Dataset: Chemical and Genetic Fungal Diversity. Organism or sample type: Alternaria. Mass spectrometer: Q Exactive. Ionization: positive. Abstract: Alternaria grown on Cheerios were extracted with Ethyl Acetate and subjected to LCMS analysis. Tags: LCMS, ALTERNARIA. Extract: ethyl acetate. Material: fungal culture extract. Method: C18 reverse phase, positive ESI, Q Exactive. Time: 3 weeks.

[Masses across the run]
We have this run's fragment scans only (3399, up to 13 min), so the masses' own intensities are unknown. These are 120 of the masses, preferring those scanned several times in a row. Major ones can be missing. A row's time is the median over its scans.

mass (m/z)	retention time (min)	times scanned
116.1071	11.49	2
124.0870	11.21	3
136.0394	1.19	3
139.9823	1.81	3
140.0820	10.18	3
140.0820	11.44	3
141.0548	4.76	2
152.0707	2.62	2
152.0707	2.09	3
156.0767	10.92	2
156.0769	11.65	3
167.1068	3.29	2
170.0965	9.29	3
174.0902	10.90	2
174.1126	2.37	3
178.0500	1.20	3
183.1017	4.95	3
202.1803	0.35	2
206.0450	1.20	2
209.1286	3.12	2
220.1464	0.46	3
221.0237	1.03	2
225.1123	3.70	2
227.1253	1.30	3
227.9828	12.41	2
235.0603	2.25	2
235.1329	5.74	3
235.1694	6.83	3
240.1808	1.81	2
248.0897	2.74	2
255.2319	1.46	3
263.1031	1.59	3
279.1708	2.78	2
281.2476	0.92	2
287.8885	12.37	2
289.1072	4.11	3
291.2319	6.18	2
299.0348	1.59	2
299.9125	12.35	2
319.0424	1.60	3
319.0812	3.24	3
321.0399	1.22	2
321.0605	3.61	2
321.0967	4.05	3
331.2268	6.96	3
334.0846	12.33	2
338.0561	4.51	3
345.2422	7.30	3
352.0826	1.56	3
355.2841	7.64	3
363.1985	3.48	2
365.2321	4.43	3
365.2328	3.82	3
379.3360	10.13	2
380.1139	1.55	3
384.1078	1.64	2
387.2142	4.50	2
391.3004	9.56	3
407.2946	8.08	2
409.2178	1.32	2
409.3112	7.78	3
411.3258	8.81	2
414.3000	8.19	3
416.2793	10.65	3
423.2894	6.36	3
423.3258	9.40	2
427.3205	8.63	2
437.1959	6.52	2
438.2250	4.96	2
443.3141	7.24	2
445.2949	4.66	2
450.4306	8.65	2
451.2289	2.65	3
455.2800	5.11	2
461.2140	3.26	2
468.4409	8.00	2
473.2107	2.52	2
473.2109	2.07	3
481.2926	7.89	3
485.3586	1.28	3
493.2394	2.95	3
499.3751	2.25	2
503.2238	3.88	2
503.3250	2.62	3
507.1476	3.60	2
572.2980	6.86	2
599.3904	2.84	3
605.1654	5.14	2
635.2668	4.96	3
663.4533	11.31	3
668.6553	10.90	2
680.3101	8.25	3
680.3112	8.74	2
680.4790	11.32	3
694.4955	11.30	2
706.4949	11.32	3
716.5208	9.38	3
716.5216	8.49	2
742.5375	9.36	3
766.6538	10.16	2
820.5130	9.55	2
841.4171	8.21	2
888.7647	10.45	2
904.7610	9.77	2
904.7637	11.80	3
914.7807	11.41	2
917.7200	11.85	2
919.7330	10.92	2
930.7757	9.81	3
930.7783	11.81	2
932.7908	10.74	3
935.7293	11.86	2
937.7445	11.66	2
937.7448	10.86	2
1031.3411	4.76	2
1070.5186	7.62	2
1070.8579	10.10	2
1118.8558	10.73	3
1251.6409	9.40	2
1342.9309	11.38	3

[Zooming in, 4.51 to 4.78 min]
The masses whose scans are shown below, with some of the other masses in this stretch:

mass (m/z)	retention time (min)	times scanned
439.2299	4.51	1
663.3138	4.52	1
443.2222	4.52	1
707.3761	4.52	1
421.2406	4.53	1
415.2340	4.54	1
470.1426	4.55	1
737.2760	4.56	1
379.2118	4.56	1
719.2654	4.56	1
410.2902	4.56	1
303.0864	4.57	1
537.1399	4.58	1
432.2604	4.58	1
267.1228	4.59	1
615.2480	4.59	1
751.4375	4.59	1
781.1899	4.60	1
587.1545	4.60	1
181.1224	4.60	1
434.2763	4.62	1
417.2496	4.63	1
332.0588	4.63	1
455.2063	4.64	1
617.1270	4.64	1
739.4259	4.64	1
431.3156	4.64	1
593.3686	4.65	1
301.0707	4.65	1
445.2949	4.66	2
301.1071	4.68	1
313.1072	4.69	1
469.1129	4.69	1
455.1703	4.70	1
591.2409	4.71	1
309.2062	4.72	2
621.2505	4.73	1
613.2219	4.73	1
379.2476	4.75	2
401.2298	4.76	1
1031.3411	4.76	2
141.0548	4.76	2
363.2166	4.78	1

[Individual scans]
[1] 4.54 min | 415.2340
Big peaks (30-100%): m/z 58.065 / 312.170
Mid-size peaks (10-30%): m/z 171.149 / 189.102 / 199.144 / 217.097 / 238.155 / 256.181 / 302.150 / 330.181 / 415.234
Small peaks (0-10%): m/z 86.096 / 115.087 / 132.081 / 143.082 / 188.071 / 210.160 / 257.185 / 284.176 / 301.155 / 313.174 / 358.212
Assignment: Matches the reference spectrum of Tentoxin. Formula C22H30N4O4, ion [M+H]+, structure CC(C)CC1NC(=O)C(C)N(C)C(=O)CNC(=O)C(=Cc2ccccc2)N(C)C1=O. Isomers are not excluded. (Organic acids and derivatives / Carboxylic acids and derivatives).
Peak formulas, by exact mass:
58.065 C3H8N+
86.096 C5H12N+
115.087 C5H11N2O+
132.081 C9H10N+
143.082 C6H11N2O2+
171.149 C9H19N2O+
188.071 C11H10NO2+
189.102 C11H13N2O+
199.144 C10H19N2O2+
210.160 C11H20N3O+
217.097 C12H13N2O2+
238.155 C12H20N3O2+
256.181 C16H22N3+
284.176 C17H22N3O+
301.155 C17H21N2O3+
302.150 C16H20N3O3+
312.170 C18H22N3O2+
330.181 C18H24N3O3+
358.212 C20H28N3O3+
415.234 C22H31N4O4+ precursor

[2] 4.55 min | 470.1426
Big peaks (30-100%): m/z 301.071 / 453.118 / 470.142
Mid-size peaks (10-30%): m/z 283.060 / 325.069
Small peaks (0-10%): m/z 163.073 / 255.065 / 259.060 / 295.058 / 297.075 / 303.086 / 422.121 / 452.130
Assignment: Not annotated.

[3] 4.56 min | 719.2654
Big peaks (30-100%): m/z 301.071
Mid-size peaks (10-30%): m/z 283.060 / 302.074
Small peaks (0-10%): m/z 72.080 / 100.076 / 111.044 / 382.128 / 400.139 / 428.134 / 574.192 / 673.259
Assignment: Tentative composition C34H43N2O15+. Estimated probability 0.62.
Peak formulas, by exact mass:
100.076 C5H10NO+
111.044 C6H7O2+
283.060 C16H11O5+
301.071 C16H13O6+
382.128 C21H20NO6+
400.139 C21H22NO7+
428.134 C22H22NO8+

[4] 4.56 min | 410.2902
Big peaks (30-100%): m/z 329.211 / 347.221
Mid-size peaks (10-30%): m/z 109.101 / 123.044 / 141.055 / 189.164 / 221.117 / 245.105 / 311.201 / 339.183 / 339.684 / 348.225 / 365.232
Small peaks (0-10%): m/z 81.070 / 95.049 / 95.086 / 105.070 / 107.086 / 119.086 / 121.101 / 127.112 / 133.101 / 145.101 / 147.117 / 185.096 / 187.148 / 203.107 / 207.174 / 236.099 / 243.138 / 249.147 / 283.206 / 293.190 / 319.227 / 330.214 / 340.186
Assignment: Likely formula C23H36O5 ([M+NH4]+, ion C23H40NO5+). Estimated probability 0.95. Class: Prenol lipids.
Peak formulas, by exact mass:
81.070 C6H9+
95.049 C6H7O+
95.086 C7H11+
109.101 C8H13+
119.086 C9H11+
121.101 C9H13+
123.044 C7H7O2+
127.112 C8H15O+
133.101 C10H13+
141.055 C7H9O3+
145.101 C11H13+
147.117 C11H15+
187.148 C14H19+
189.164 C14H21+
203.107 C13H15O2+
221.117 C13H17O3+
293.190 C21H25O+
311.201 C21H27O2+
329.211 C21H29O3+
347.221 C21H31O4+
365.232 C21H33O5+

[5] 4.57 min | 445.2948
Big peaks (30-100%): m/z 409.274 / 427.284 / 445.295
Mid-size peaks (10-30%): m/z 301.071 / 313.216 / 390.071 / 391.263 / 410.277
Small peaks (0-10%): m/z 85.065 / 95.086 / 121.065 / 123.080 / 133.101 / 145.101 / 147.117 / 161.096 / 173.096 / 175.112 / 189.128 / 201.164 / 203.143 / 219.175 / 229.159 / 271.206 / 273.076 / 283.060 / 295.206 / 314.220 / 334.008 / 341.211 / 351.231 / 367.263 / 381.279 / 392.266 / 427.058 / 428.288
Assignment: Ion formula C27H41O5+; adduct and structure open. Estimated probability 1.00.
Peak formulas, by exact mass:
123.080 C8H11O+
203.143 C14H19O+
219.175 C15H23O+
313.216 C21H29O2+
341.211 C22H29O3+
391.263 C27H35O2+
409.274 C27H37O3+
427.284 C27H39O4+
445.295 C27H41O5+ precursor

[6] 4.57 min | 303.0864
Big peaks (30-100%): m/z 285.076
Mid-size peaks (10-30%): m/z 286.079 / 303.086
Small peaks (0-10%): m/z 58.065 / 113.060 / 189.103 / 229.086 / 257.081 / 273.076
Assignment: Ion formula C16H15O6+; adduct and structure open. Estimated probability 1.00.
Peak formulas, by exact mass:
285.076 C16H13O5+
303.086 C16H15O6+ precursor

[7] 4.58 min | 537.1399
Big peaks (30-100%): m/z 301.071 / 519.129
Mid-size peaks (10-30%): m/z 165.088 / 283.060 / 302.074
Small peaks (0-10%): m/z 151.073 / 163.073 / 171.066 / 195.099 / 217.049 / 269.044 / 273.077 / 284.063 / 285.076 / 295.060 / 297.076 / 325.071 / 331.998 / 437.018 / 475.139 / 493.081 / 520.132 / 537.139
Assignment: Formula only (level 4): C19H18F2N10O7, [M+H]+.
Peak formulas, by exact mass:
165.088 C6H9N6+
519.129 C19H17F2N10O6+
537.139 C19H19F2N10O7+ precursor

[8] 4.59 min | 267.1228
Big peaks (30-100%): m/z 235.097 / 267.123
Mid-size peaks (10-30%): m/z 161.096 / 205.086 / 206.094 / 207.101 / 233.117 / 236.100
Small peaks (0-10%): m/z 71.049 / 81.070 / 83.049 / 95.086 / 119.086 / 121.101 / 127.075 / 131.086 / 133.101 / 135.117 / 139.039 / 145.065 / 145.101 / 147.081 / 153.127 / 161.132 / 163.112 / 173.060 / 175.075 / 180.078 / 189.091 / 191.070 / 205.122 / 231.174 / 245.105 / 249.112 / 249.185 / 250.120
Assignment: Ion formula C14H19O5+; adduct and structure open. Estimated probability 1.00.
Peak formulas, by exact mass:
71.049 C4H7O+
133.101 C10H13+
135.117 C10H15+
139.039 C7H7O3+
145.101 C11H13+
147.081 C10H11O+
153.127 C10H17O+
161.096 C11H13O+
175.075 C11H11O2+
189.091 C12H13O2+
191.070 C11H11O3+
205.086 C12H13O3+
205.122 C13H17O2+
206.094 C12H14O3+•
207.101 C12H15O3+
235.097 C13H15O4+
267.123 C14H19O5+ precursor

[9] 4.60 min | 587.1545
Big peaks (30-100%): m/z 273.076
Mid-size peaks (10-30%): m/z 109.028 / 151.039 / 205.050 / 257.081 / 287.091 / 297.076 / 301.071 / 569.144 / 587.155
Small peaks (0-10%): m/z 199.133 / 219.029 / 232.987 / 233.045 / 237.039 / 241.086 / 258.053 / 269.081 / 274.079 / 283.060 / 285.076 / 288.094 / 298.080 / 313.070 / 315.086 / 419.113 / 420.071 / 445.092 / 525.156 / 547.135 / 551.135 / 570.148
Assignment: Likely formula C32H26O11 ([M+H]+, ion C32H27O11+). Estimated probability 0.97.
Peak formulas, by exact mass:
109.028 C6H5O2+
151.039 C8H7O3+
205.050 C11H9O4+
233.045 C12H9O5+
257.081 C15H13O4+
269.081 C16H13O4+
273.076 C15H13O5+
287.091 C16H15O5+
297.076 C17H13O5+
301.071 C16H13O6+
315.086 C17H15O6+
569.144 C32H25O10+
587.155 C32H27O11+ precursor
Possible structures for C32H26O11 [M+H]+ (probability):
ascomlactone A, COc1cc(O)c2c(c1)C(O)C(c1cc(OC)cc3oc4cc(C)cc(O)c4c(=O)c13)OC(=O)c1c(O)cc(C)cc1O2 (0.44)
Ascomindone A, COc1cc(O)c(Oc2cc(C)cc(O)c2C(=O)O)c(C2=C(c3c(O)cc(C)cc3O)c3c(O)cc(OC)cc3C2=O)c1 (0.04)
other (0.52)

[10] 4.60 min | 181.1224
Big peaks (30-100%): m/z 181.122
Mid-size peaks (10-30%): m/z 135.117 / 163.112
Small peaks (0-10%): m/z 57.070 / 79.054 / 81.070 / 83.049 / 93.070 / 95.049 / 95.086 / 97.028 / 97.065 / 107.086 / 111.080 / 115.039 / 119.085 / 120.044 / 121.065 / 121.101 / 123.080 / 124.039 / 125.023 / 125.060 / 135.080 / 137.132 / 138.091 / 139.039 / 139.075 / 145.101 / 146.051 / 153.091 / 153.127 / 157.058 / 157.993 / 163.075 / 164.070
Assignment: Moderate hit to Dihydroactinidiolide, CC1(C)CCCC2(C)OC(=O)C=C12; C11H16O2 as [M+H]+. The formula is firmer than the structure. (Organoheterocyclic compounds / Benzofurans).
Peak formulas, by exact mass:
57.070 C4H9+
79.054 C6H7+
81.070 C6H9+
93.070 C7H9+
95.086 C7H11+
97.065 C6H9O+
107.086 C8H11+
119.085 C9H11+
121.065 C8H9O+
121.101 C9H13+
123.080 C8H11O+
125.060 C7H9O2+
135.117 C10H15+
137.132 C10H17+
139.075 C8H11O2+
145.101 C11H13+
153.127 C10H17O+
163.112 C11H15O+
181.122 C11H17O2+ precursor

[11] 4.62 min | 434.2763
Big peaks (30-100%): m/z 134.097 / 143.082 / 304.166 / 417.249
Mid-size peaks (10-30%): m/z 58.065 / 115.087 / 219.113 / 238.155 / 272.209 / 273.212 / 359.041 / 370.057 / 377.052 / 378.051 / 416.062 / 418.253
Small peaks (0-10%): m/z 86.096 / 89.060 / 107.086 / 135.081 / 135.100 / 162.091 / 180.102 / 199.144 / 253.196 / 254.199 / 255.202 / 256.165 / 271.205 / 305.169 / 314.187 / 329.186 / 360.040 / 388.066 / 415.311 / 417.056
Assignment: Likely formula C22H32N4O4 ([M+NH4]+, ion C22H36N5O4+). Estimated probability 0.98. Class: Carboxylic acids and derivatives.
Peak formulas, by exact mass:
58.065 C3H8N+
86.096 C5H12N+
107.086 C8H11+
115.087 C5H11N2O+
134.097 C9H12N+
135.081 C9H11O+
143.082 C6H11N2O2+
162.091 C10H12NO+
180.102 C10H14NO2+
199.144 C10H19N2O2+
219.113 C12H15N2O2+
238.155 C12H20N3O2+
253.196 C19H25+
256.165 C12H22N3O3+
271.205 C19H27O+
304.166 C16H22N3O3+
314.187 C18H24N3O2+
329.186 C19H25N2O3+
417.249 C22H33N4O4+

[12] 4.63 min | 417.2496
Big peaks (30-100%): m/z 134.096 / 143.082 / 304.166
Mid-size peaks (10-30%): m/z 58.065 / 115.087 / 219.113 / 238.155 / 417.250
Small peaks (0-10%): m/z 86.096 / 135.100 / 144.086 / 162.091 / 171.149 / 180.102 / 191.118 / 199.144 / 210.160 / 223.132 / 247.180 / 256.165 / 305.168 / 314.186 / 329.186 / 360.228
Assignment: Elutes with scan 11, and the two masses fit one molecule, C22H32N4O4, as [M+NH4]+ there and [M+H]+ here. The ion is then C22H33N4O4+.
Peak formulas, by exact mass:
58.065 C3H8N+
115.087 C5H11N2O+
134.096 C9H12N+
143.082 C6H11N2O2+
162.091 C10H12NO+
210.160 C11H20N3O+
219.113 C12H15N2O2+
238.155 C12H20N3O2+
256.165 C12H22N3O3+
304.166 C16H22N3O3+
314.186 C18H24N3O2+
329.186 C19H25N2O3+
417.250 C22H33N4O4+ precursor
Possible structures for C22H32N4O4 [M+H]+ (probability):
CC(C)CC1N=C(O)C(C)N(C)C(=O)CN=C(O)C(Cc2ccccc2)N(C)C1=O (0.14)
CC(C)CC1NC(=O)C(Cc2ccccc2)N(C)C(=O)CNC(=O)C(C)N(C)C1=O (in silico) (0.03)
other (0.83)

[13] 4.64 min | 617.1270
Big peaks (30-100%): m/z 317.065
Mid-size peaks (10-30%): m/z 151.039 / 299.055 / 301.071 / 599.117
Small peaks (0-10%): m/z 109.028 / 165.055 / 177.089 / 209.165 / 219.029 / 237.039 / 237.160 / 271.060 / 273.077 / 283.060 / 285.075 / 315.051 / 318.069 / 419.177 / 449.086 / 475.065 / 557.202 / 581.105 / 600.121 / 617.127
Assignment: Likely formula C30H26O13 ([M+Na]+, ion C30H26NaO13+). This ion alone may not settle the call. Estimated probability 0.71.
Peak formulas, by exact mass:
109.028 C6H5O2+
151.039 C8H7O3+
219.029 C11H7O5+
237.039 C11H9O6+
271.060 C15H11O5+
299.055 C16H11O6+
301.071 C16H13O6+
315.051 C16H11O7+
317.065 C16H13O7+
475.065 C25H15O10+
599.117 C30H24NaO12+
617.127 C30H26NaO13+ precursor

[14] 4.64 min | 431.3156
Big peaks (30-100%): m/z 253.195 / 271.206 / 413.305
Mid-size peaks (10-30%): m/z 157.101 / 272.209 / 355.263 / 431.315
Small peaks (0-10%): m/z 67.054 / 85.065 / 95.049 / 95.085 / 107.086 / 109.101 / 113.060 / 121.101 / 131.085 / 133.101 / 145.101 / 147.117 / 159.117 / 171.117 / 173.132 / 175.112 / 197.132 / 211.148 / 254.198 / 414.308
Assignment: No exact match. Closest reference: diosgenin, CC1CCC2(OC1)OC1CC3C4CC=C5CC(O)CCC5(C)C4CCC3(C)C1C2C ([M+H]+ 415.3207), shifted by +15.9949 (+O). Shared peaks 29, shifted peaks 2. That gives C27H42O4 ([M+H]+). The formula is firmer than the structure.
Peak formulas, by exact mass:
95.049 C6H7O+
95.085 C7H11+
107.086 C8H11+
109.101 C8H13+
121.101 C9H13+
131.085 C10H11+
133.101 C10H13+
145.101 C11H13+
147.117 C11H15+
157.101 C12H13+
159.117 C12H15+
171.117 C13H15+
173.132 C13H17+
175.112 C12H15O+
197.132 C15H17+
211.148 C16H19+
253.195 C19H25+
271.206 C19H27O+
431.315 C27H43O4+ precursor

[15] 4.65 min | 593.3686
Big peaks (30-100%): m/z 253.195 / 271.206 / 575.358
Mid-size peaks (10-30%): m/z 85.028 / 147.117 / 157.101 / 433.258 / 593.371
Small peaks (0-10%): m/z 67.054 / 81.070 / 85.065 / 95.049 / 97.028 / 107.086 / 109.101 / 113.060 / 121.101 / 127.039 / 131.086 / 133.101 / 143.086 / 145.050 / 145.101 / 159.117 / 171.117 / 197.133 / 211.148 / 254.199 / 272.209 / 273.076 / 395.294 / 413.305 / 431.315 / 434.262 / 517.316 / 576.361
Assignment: Ion formula C33H53O9+; adduct and structure open. Estimated probability 1.00. Class: Steroids and steroid derivatives.
Peak formulas, by exact mass:
67.054 C5H7+
81.070 C6H9+
85.028 C4H5O2+
85.065 C5H9O+
97.028 C5H5O2+
107.086 C8H11+
109.101 C8H13+
113.060 C6H9O2+
121.101 C9H13+
127.039 C6H7O3+
131.086 C10H11+
133.101 C10H13+
143.086 C11H11+
145.050 C6H9O4+
145.101 C11H13+
147.117 C11H15+
157.101 C12H13+
159.117 C12H15+
171.117 C13H15+
197.133 C15H17+
253.195 C19H25+
271.206 C19H27O+
395.294 C27H39O2+
413.305 C27H41O3+
433.258 C25H37O6+
517.316 C30H45O7+
575.358 C33H51O8+
593.371 C33H53O9+ precursor

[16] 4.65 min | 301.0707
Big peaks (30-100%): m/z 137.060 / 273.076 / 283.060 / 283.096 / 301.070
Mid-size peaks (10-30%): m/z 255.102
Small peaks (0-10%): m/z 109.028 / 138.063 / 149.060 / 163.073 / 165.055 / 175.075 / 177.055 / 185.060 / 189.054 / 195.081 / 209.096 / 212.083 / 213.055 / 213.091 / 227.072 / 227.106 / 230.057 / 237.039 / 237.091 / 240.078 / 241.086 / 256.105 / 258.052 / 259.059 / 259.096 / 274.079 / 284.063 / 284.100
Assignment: Ion formula C16H13O6+; adduct and structure open. Estimated probability 1.00.
Peak formulas, by exact mass:
137.060 C8H9O2+
165.055 C9H9O3+
177.055 C10H9O3+
189.054 C11H9O3+
259.059 C14H11O5+
273.076 C15H13O5+
283.060 C16H11O5+
301.070 C16H13O6+ precursor

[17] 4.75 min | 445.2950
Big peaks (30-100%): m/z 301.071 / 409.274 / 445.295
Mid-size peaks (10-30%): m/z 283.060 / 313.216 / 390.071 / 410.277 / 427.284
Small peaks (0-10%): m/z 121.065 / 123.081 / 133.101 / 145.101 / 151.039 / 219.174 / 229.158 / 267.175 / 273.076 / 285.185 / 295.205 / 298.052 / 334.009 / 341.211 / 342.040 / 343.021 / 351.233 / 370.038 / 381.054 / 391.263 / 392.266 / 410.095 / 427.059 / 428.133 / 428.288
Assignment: Tentative composition C27H41O5+. Some main peaks are unassigned, so the spectrum may be mixed.

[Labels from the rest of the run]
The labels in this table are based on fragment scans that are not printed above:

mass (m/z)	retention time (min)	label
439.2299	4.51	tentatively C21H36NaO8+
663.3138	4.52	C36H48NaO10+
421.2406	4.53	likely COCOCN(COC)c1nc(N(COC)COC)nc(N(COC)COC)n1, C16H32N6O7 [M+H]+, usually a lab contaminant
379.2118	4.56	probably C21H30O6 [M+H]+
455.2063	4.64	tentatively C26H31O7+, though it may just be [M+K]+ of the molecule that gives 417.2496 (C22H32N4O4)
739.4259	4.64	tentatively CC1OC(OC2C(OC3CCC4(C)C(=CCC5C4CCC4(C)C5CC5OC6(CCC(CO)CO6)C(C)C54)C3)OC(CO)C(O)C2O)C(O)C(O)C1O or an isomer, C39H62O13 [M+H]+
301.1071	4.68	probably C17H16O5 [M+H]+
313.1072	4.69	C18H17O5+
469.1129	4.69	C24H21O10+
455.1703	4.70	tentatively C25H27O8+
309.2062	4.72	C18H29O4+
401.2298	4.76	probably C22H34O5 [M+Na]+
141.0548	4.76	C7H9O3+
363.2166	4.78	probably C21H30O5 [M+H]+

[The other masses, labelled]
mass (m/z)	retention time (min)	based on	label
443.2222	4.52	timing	probably [M+Na]+ of the molecule that gives 421.2406 (likely COCOCN(COC)c1nc(N(COC)COC)nc(N(COC)COC)n1), usually a lab contaminant
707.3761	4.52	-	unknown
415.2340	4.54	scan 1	putatively Tentoxin or an isomer, C22H30N4O4 [M+H]+
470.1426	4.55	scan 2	unknown
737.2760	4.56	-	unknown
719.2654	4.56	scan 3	tentatively C34H43N2O15+
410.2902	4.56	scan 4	probably C23H36O5 [M+NH4]+
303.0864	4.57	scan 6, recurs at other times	C16H15O6+ (perhaps background, or a peak's tail)
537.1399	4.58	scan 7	probably C19H18F2N10O7 [M+H]+
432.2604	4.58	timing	probably [M+NH4]+ of the molecule that gives 415.2340 (putatively Tentoxin or an isomer)
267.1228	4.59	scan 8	C14H19O5+
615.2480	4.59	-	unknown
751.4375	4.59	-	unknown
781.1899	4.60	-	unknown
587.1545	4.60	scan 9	probably C32H26O11 [M+H]+
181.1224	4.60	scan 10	tentatively Dihydroactinidiolide or an isomer, C11H16O2 [M+H]+
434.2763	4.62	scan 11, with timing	probably [M+NH4]+ of the molecule that gives 417.2496 (C22H32N4O4)
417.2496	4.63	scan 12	probably C22H32N4O4 [M+H]+
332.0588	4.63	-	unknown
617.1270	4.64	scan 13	probably C30H26O13 [M+Na]+
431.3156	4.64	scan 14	probably C27H42O4 [M+H]+
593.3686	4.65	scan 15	C33H53O9+
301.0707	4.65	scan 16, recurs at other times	C16H13O6+ (perhaps background, or a peak's tail)
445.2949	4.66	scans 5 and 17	C27H41O5+
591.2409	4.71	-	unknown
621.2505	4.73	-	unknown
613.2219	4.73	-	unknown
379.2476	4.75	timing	probably [M+H]+ of the molecule that gives 401.2298 (C22H34O5)
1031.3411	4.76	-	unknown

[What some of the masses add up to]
- At 4.53 min, 2 masses probably come from one molecule, likely COCOCN(COC)c1nc(N(COC)COC)nc(N(COC)COC)n1 (C16H32N6O7), usually a lab contaminant: 421.2406 [M+H]+ and 443.2222 [M+Na]+.
- At 4.54 min, 2 masses probably come from one molecule, putatively Tentoxin or an isomer (C22H30N4O4): 415.2340 [M+H]+ and 432.2604 [M+NH4]+.
- At 4.63 min, 2 masses probably come from one molecule, C22H32N4O4: 417.2496 [M+H]+ and 434.2763 [M+NH4]+.
- At 4.76 min, 2 masses probably come from one molecule, C22H34O5: 401.2298 [M+Na]+ and 379.2476 [M+H]+.